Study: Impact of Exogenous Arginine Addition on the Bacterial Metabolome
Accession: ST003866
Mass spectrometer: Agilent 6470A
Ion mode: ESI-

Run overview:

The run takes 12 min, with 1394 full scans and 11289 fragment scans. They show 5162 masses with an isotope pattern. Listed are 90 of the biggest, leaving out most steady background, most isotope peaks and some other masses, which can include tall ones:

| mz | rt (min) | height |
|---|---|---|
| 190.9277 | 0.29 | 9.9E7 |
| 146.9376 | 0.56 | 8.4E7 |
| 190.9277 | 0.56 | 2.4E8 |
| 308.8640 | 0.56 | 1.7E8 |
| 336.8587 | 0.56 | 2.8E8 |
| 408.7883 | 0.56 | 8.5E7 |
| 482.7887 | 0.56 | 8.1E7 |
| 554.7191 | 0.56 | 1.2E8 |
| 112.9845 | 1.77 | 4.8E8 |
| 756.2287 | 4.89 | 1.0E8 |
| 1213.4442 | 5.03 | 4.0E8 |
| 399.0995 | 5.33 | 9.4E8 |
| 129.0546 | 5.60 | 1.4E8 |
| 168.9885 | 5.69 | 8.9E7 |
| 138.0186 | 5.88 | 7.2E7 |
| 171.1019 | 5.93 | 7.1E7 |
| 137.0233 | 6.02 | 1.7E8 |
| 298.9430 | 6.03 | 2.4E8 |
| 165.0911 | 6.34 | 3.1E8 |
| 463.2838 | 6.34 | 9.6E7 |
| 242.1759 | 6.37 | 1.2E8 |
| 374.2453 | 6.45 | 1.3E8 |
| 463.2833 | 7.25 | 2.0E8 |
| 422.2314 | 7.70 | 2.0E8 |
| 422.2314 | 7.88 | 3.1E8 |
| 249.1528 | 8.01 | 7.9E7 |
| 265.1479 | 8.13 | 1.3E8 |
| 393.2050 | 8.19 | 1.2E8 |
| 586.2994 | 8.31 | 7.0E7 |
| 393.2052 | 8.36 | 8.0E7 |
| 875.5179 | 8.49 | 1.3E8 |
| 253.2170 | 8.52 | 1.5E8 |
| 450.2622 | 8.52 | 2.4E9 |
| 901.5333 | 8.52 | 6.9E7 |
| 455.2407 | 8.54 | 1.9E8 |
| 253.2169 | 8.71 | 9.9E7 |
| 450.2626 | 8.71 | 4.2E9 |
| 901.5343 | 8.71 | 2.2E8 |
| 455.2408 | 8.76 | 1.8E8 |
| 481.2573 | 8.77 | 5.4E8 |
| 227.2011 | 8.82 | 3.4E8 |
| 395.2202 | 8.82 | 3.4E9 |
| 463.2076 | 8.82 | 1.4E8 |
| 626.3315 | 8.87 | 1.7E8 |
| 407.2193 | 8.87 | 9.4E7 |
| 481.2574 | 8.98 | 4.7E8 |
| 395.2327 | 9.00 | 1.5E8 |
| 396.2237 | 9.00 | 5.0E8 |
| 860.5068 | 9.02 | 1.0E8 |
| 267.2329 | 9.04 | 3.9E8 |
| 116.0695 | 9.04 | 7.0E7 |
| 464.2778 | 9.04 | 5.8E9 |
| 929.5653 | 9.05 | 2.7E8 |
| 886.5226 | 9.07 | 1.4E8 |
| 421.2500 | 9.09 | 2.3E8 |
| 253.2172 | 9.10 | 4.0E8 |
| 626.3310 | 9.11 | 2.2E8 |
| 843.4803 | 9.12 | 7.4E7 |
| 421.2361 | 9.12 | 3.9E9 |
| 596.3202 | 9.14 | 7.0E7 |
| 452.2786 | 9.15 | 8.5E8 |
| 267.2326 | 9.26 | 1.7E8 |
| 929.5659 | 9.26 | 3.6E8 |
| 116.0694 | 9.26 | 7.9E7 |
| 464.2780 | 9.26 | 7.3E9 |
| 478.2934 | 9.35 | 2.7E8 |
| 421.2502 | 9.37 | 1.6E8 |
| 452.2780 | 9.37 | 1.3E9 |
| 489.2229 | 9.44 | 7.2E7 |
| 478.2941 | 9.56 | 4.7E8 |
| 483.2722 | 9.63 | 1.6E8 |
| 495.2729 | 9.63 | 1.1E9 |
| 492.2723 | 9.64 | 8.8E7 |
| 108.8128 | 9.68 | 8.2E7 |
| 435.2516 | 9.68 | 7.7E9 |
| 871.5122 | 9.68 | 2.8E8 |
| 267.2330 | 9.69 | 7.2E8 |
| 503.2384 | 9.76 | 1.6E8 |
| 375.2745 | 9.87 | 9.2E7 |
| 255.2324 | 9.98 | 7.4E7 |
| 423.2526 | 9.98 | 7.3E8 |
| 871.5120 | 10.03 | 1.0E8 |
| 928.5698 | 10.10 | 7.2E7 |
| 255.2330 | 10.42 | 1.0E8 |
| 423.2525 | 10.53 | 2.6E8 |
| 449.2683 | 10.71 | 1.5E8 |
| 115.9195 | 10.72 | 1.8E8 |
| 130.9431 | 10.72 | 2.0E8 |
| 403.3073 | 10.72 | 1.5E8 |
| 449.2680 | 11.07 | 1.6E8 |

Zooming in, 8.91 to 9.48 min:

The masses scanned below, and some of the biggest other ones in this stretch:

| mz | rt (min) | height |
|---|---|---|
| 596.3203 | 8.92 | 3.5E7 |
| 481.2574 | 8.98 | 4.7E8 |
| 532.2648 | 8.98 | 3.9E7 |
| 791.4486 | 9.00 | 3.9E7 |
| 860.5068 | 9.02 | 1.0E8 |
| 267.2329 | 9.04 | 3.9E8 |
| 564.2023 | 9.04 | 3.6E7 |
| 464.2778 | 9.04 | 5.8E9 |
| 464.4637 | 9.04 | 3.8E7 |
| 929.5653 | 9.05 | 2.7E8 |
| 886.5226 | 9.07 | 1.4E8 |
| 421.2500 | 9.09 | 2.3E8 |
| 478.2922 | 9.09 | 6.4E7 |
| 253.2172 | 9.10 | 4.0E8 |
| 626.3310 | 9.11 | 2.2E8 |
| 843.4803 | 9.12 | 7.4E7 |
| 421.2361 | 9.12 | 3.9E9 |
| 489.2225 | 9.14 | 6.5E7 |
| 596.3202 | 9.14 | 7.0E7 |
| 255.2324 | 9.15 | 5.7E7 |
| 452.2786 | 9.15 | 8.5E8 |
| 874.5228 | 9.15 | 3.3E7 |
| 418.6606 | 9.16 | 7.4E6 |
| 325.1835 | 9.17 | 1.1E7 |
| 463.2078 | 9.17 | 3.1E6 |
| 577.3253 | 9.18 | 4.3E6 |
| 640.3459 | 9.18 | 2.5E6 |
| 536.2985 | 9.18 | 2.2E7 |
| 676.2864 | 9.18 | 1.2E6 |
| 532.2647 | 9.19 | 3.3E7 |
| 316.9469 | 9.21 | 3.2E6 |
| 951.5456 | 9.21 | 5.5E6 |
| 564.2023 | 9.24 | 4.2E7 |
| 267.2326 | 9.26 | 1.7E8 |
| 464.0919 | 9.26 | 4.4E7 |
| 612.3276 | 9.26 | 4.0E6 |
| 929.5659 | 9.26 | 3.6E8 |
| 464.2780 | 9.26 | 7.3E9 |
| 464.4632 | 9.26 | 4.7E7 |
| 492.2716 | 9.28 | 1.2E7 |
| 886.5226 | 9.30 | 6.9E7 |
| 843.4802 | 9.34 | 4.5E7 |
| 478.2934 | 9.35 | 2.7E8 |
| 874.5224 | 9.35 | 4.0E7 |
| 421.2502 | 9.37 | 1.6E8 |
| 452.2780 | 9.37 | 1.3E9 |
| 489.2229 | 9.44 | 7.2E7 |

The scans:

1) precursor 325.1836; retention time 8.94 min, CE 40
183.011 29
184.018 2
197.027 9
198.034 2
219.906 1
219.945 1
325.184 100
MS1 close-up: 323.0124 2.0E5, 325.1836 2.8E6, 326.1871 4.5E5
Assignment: [M-H]- of C18H30O3S; a weak lead is 4-dodecan-6-ylbenzenesulfonic acid, CCCCCCC(CCCCC)c1ccc(S(=O)(=O)O)cc1 or something close to it. Estimated probability 0.52. Likely class: Benzene and substituted derivatives.
Peak formulas, by exact mass: 183.011 C8H7O3S-; 197.027 C9H9O3S-; 325.184 C18H29O3S- (precursor)

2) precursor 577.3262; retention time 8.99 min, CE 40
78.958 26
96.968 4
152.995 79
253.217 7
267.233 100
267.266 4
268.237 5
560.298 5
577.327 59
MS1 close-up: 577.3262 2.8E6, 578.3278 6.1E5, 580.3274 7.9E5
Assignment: Ion formula probably C27H50N2O9P-. Estimated probability 0.81. Likely class: Glycerophospholipids.
Peak formulas, by exact mass: 78.958 O3P-; 96.968 H2O4P-; 152.995 C3H6O5P-; 253.217 C16H29O2-; 267.233 C17H31O2-; 560.298 C27H47NO9P- (NH3 lost); 577.327 C27H50N2O9P- (precursor)

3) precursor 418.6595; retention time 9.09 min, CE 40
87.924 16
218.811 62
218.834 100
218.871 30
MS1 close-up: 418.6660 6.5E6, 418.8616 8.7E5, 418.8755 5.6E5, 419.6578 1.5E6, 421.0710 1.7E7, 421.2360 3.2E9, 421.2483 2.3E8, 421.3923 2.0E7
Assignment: Reads as inorganic or metal-containing ion. Estimated probability 0.65.

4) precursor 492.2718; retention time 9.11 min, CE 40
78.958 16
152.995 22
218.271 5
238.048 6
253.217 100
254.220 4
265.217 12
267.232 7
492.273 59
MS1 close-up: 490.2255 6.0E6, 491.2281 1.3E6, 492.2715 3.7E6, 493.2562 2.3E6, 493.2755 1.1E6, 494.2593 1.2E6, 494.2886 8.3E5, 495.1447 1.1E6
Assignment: Likely the lipid PE 18:1 (C23H44NO8P, [M-H]-). Estimated probability 0.89.
Peak formulas, by exact mass: 78.958 O3P-; 152.995 C3H6O5P-; 238.048 C7H13NO6P-; 253.217 C16H29O2-; 265.217 C17H29O2-; 267.232 C17H31O2-; 492.273 C23H43NO8P- (precursor)

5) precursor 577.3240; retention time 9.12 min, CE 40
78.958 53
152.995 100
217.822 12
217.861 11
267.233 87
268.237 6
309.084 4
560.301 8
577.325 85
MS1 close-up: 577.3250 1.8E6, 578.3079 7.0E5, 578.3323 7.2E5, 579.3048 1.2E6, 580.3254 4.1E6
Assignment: Ion formula probably C27H50N2O9P-. Estimated probability 0.81. Likely class: Glycerophospholipids.
Peak formulas, by exact mass: 78.958 O3P-; 152.995 C3H6O5P-; 267.233 C17H31O2-; 577.325 C27H50N2O9P- (precursor)

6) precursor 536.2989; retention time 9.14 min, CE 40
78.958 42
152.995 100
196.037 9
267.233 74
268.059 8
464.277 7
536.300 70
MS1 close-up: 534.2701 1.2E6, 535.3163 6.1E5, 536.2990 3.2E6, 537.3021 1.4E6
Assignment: Likely the lipid LPS 19:1 (C25H48NO9P, [M-H]-). Estimated probability 0.88.
Peak formulas, by exact mass: 78.958 O3P-; 152.995 C3H6O5P-; 196.037 C5H11NO5P-; 267.233 C17H31O2-; 464.277 C22H43NO7P- (C3H4O2 lost); 536.300 C25H47NO9P- (precursor)

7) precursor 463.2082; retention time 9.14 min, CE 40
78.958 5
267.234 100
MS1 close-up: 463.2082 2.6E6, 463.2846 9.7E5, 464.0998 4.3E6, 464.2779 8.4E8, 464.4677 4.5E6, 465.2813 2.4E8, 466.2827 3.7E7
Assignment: Ion formula probably C19H37NaO9P-. Another ion of the same compound would help confirm this.

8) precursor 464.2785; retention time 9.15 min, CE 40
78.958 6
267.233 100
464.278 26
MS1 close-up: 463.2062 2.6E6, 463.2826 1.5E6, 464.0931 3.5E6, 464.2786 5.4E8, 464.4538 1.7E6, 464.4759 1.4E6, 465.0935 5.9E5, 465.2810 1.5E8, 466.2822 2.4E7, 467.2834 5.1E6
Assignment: lysophosphatidylethanolamine; LPE 17:1; C22H44NO7P; [M-H]-.
Peak formulas, by exact mass: 78.958 O3P-; 267.233 C17H31O2-; 464.278 C22H43NO7P- (precursor)

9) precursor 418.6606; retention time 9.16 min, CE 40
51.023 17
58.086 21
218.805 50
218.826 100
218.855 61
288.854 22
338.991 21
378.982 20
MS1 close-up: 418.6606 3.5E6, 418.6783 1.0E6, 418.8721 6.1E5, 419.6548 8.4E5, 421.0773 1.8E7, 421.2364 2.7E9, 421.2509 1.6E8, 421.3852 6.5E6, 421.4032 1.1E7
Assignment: Reads as inorganic or metal-containing ion. Estimated probability 0.65.

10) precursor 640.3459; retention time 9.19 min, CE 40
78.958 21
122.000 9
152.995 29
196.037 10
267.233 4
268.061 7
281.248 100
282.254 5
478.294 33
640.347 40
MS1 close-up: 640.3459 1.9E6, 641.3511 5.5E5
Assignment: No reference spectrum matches. Tentative formulas, best first: C29H55NO12P-, score 0.77. The first would be C29H56NO12P as [M-H]-. Under C29H55NO12P-: fragments: 478.294 C23H45NO7P-, 281.248 C18H33O2-, 268.061 C15H10NO4-, 267.233 C17H31O2-, 196.037 C5H11NO5P-, 152.995 C3H6O5P-, 122.000 C2H5NO3P-, 78.958 O3P-. Precursor loses C6H10O5 to 478.294.

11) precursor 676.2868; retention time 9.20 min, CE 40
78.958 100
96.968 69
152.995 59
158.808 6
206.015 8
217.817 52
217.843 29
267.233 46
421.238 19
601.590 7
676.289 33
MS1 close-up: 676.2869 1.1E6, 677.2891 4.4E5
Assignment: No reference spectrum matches. Tentative formulas, best first: C34H47NO11P-, score 0.27.

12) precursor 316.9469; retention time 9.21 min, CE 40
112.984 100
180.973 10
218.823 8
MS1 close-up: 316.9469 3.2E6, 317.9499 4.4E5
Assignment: Reads as salt cluster ion (C5HO6F6Na2-). Estimated probability 0.95.

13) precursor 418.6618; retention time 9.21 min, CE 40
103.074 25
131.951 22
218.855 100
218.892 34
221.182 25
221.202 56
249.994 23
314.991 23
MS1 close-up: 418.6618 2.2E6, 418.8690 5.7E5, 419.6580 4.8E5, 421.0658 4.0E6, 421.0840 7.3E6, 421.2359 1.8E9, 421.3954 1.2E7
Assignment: Reads as inorganic or metal-containing ion. This scan alone may not settle the call. Estimated probability 0.78.

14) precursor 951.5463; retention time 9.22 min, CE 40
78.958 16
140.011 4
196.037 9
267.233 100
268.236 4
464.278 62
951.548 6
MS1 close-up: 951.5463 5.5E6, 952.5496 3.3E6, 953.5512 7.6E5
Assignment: Ion formula probably C44H86N2NaO14P2-. Another ion of the same compound would help confirm this. Estimated probability 0.89.
Peak formulas, by exact mass: 78.958 O3P-; 267.233 C17H31O2-; 951.548 C44H86N2NaO14P2- (precursor)

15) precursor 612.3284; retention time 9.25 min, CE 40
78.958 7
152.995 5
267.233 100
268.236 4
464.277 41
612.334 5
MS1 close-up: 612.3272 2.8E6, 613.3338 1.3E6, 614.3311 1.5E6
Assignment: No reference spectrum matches. Tentative formulas, best first: C31H51NO9P-, score 0.67. The first would be C31H52NO9P as [M-H]-. Under C31H51NO9P-: peaks explained: 267.233 C17H31O2-, 152.995 C3H6O5P-, 78.958 O3P-.

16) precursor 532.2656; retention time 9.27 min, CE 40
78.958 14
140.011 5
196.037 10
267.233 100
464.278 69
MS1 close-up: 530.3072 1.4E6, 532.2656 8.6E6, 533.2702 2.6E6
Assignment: Ion formula probably C25H43NO9P-. Another ion of the same compound would help confirm this. Estimated probability 0.70.
Peak formulas, by exact mass: 78.958 O3P-; 140.011 C2H7NO4P-; 196.037 C5H11NO5P-; 267.233 C17H31O2-

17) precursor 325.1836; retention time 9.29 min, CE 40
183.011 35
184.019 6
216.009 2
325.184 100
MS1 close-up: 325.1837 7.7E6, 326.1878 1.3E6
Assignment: [M-H]- of C18H30O3S; a weak lead is 4-dodecan-6-ylbenzenesulfonic acid, CCCCCCC(CCCCC)c1ccc(S(=O)(=O)O)cc1 or something close to it. Estimated probability 0.52. Likely class: Benzene and substituted derivatives.
Peak formulas, by exact mass: 183.011 C8H7O3S-; 184.019 C8H8O3S-•; 325.184 C18H29O3S- (precursor)

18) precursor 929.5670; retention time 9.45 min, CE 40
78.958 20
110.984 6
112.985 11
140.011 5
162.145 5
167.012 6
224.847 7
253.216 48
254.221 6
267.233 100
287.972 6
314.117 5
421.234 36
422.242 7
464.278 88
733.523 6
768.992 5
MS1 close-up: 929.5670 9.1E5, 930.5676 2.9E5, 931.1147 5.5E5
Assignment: This mass peaks at the same time as that of scan 8, and the two masses fit one molecule, C22H44NO7P, as [M-H]- there and [2M-H]- here. That would make the ion C44H87N2O14P2-.
Peak formulas, by exact mass: 78.958 O3P-; 110.984 CH4O4P-; 140.011 C2H7NO4P-; 167.012 C4H8O5P-; 253.216 C16H29O2-; 267.233 C17H31O2-

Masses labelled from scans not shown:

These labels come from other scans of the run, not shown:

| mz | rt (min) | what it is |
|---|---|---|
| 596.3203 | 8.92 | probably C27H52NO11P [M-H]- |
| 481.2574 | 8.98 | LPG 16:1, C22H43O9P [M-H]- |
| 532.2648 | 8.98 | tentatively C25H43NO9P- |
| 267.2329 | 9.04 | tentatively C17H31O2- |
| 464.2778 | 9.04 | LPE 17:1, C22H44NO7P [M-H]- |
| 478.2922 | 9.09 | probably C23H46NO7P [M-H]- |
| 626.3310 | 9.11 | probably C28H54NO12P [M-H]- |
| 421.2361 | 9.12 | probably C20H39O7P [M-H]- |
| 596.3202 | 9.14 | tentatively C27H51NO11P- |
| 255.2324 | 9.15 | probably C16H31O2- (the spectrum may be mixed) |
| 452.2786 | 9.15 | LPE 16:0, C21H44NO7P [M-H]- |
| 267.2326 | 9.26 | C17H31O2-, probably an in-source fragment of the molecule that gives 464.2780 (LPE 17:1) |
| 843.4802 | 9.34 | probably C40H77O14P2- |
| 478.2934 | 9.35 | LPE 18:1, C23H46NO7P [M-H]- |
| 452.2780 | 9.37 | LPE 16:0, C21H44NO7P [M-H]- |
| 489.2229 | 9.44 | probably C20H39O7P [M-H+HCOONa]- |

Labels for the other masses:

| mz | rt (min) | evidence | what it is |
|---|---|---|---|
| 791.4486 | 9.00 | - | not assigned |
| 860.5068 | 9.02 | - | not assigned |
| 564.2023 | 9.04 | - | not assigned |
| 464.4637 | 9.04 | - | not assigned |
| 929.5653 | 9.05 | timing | probably [2M-H]- of the molecule that gives 464.2778 (LPE 17:1) |
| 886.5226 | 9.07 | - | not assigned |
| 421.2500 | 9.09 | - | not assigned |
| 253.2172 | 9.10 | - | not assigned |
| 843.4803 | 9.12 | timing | probably [2M-H]- of the molecule that gives 421.2361 (C20H39O7P) |
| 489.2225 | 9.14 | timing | probably [M-H+HCOONa]- of the molecule that gives 421.2361 (C20H39O7P) |
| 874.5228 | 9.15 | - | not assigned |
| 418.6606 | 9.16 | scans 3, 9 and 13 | probably an inorganic or metal-containing ion |
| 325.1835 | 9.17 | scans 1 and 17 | tentatively 4-dodecan-6-ylbenzenesulfonic acid or an isomer, C18H30O3S [M-H]-, usually a lab contaminant |
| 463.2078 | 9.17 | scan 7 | tentatively C19H37NaO9P- |
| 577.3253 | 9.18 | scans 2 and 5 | tentatively C27H50N2O9P- |
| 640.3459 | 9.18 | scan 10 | not assigned |
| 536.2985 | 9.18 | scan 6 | likely LPS 19:1, C25H48NO9P [M-H]- |
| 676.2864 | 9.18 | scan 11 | not assigned |
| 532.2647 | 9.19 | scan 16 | tentatively C25H43NO9P- |
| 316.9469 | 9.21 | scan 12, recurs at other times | probably a salt cluster ion (perhaps background, or a peak's tail) |
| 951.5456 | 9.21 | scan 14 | tentatively C44H86N2NaO14P2- |
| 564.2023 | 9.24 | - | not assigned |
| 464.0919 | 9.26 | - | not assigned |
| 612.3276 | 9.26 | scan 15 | not assigned |
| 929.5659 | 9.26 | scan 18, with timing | probably [2M-H]- of the molecule that gives 464.2780 (LPE 17:1) |
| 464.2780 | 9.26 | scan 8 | LPE 17:1, C22H44NO7P [M-H]- |
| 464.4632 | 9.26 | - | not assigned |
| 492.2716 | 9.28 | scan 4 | likely PE 18:1, C23H44NO8P [M-H]- |
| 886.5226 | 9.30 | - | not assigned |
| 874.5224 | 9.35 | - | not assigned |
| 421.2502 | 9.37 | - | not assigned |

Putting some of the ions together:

- At 9.04 min, 2 masses probably come from one molecule, LPE 17:1 (C22H44NO7P): 464.2778 [M-H]- and 929.5653 [2M-H]-.
- At 9.12 min, 3 masses probably come from one molecule, C20H39O7P: 421.2361 [M-H]-, 489.2225 [M-H+HCOONa]- and 843.4803 [2M-H]-.
- At 9.26 min, 3 masses probably come from one molecule, LPE 17:1 (C22H44NO7P): 464.2780 [M-H]-, 929.5659 [2M-H]- and 267.2326 fragment.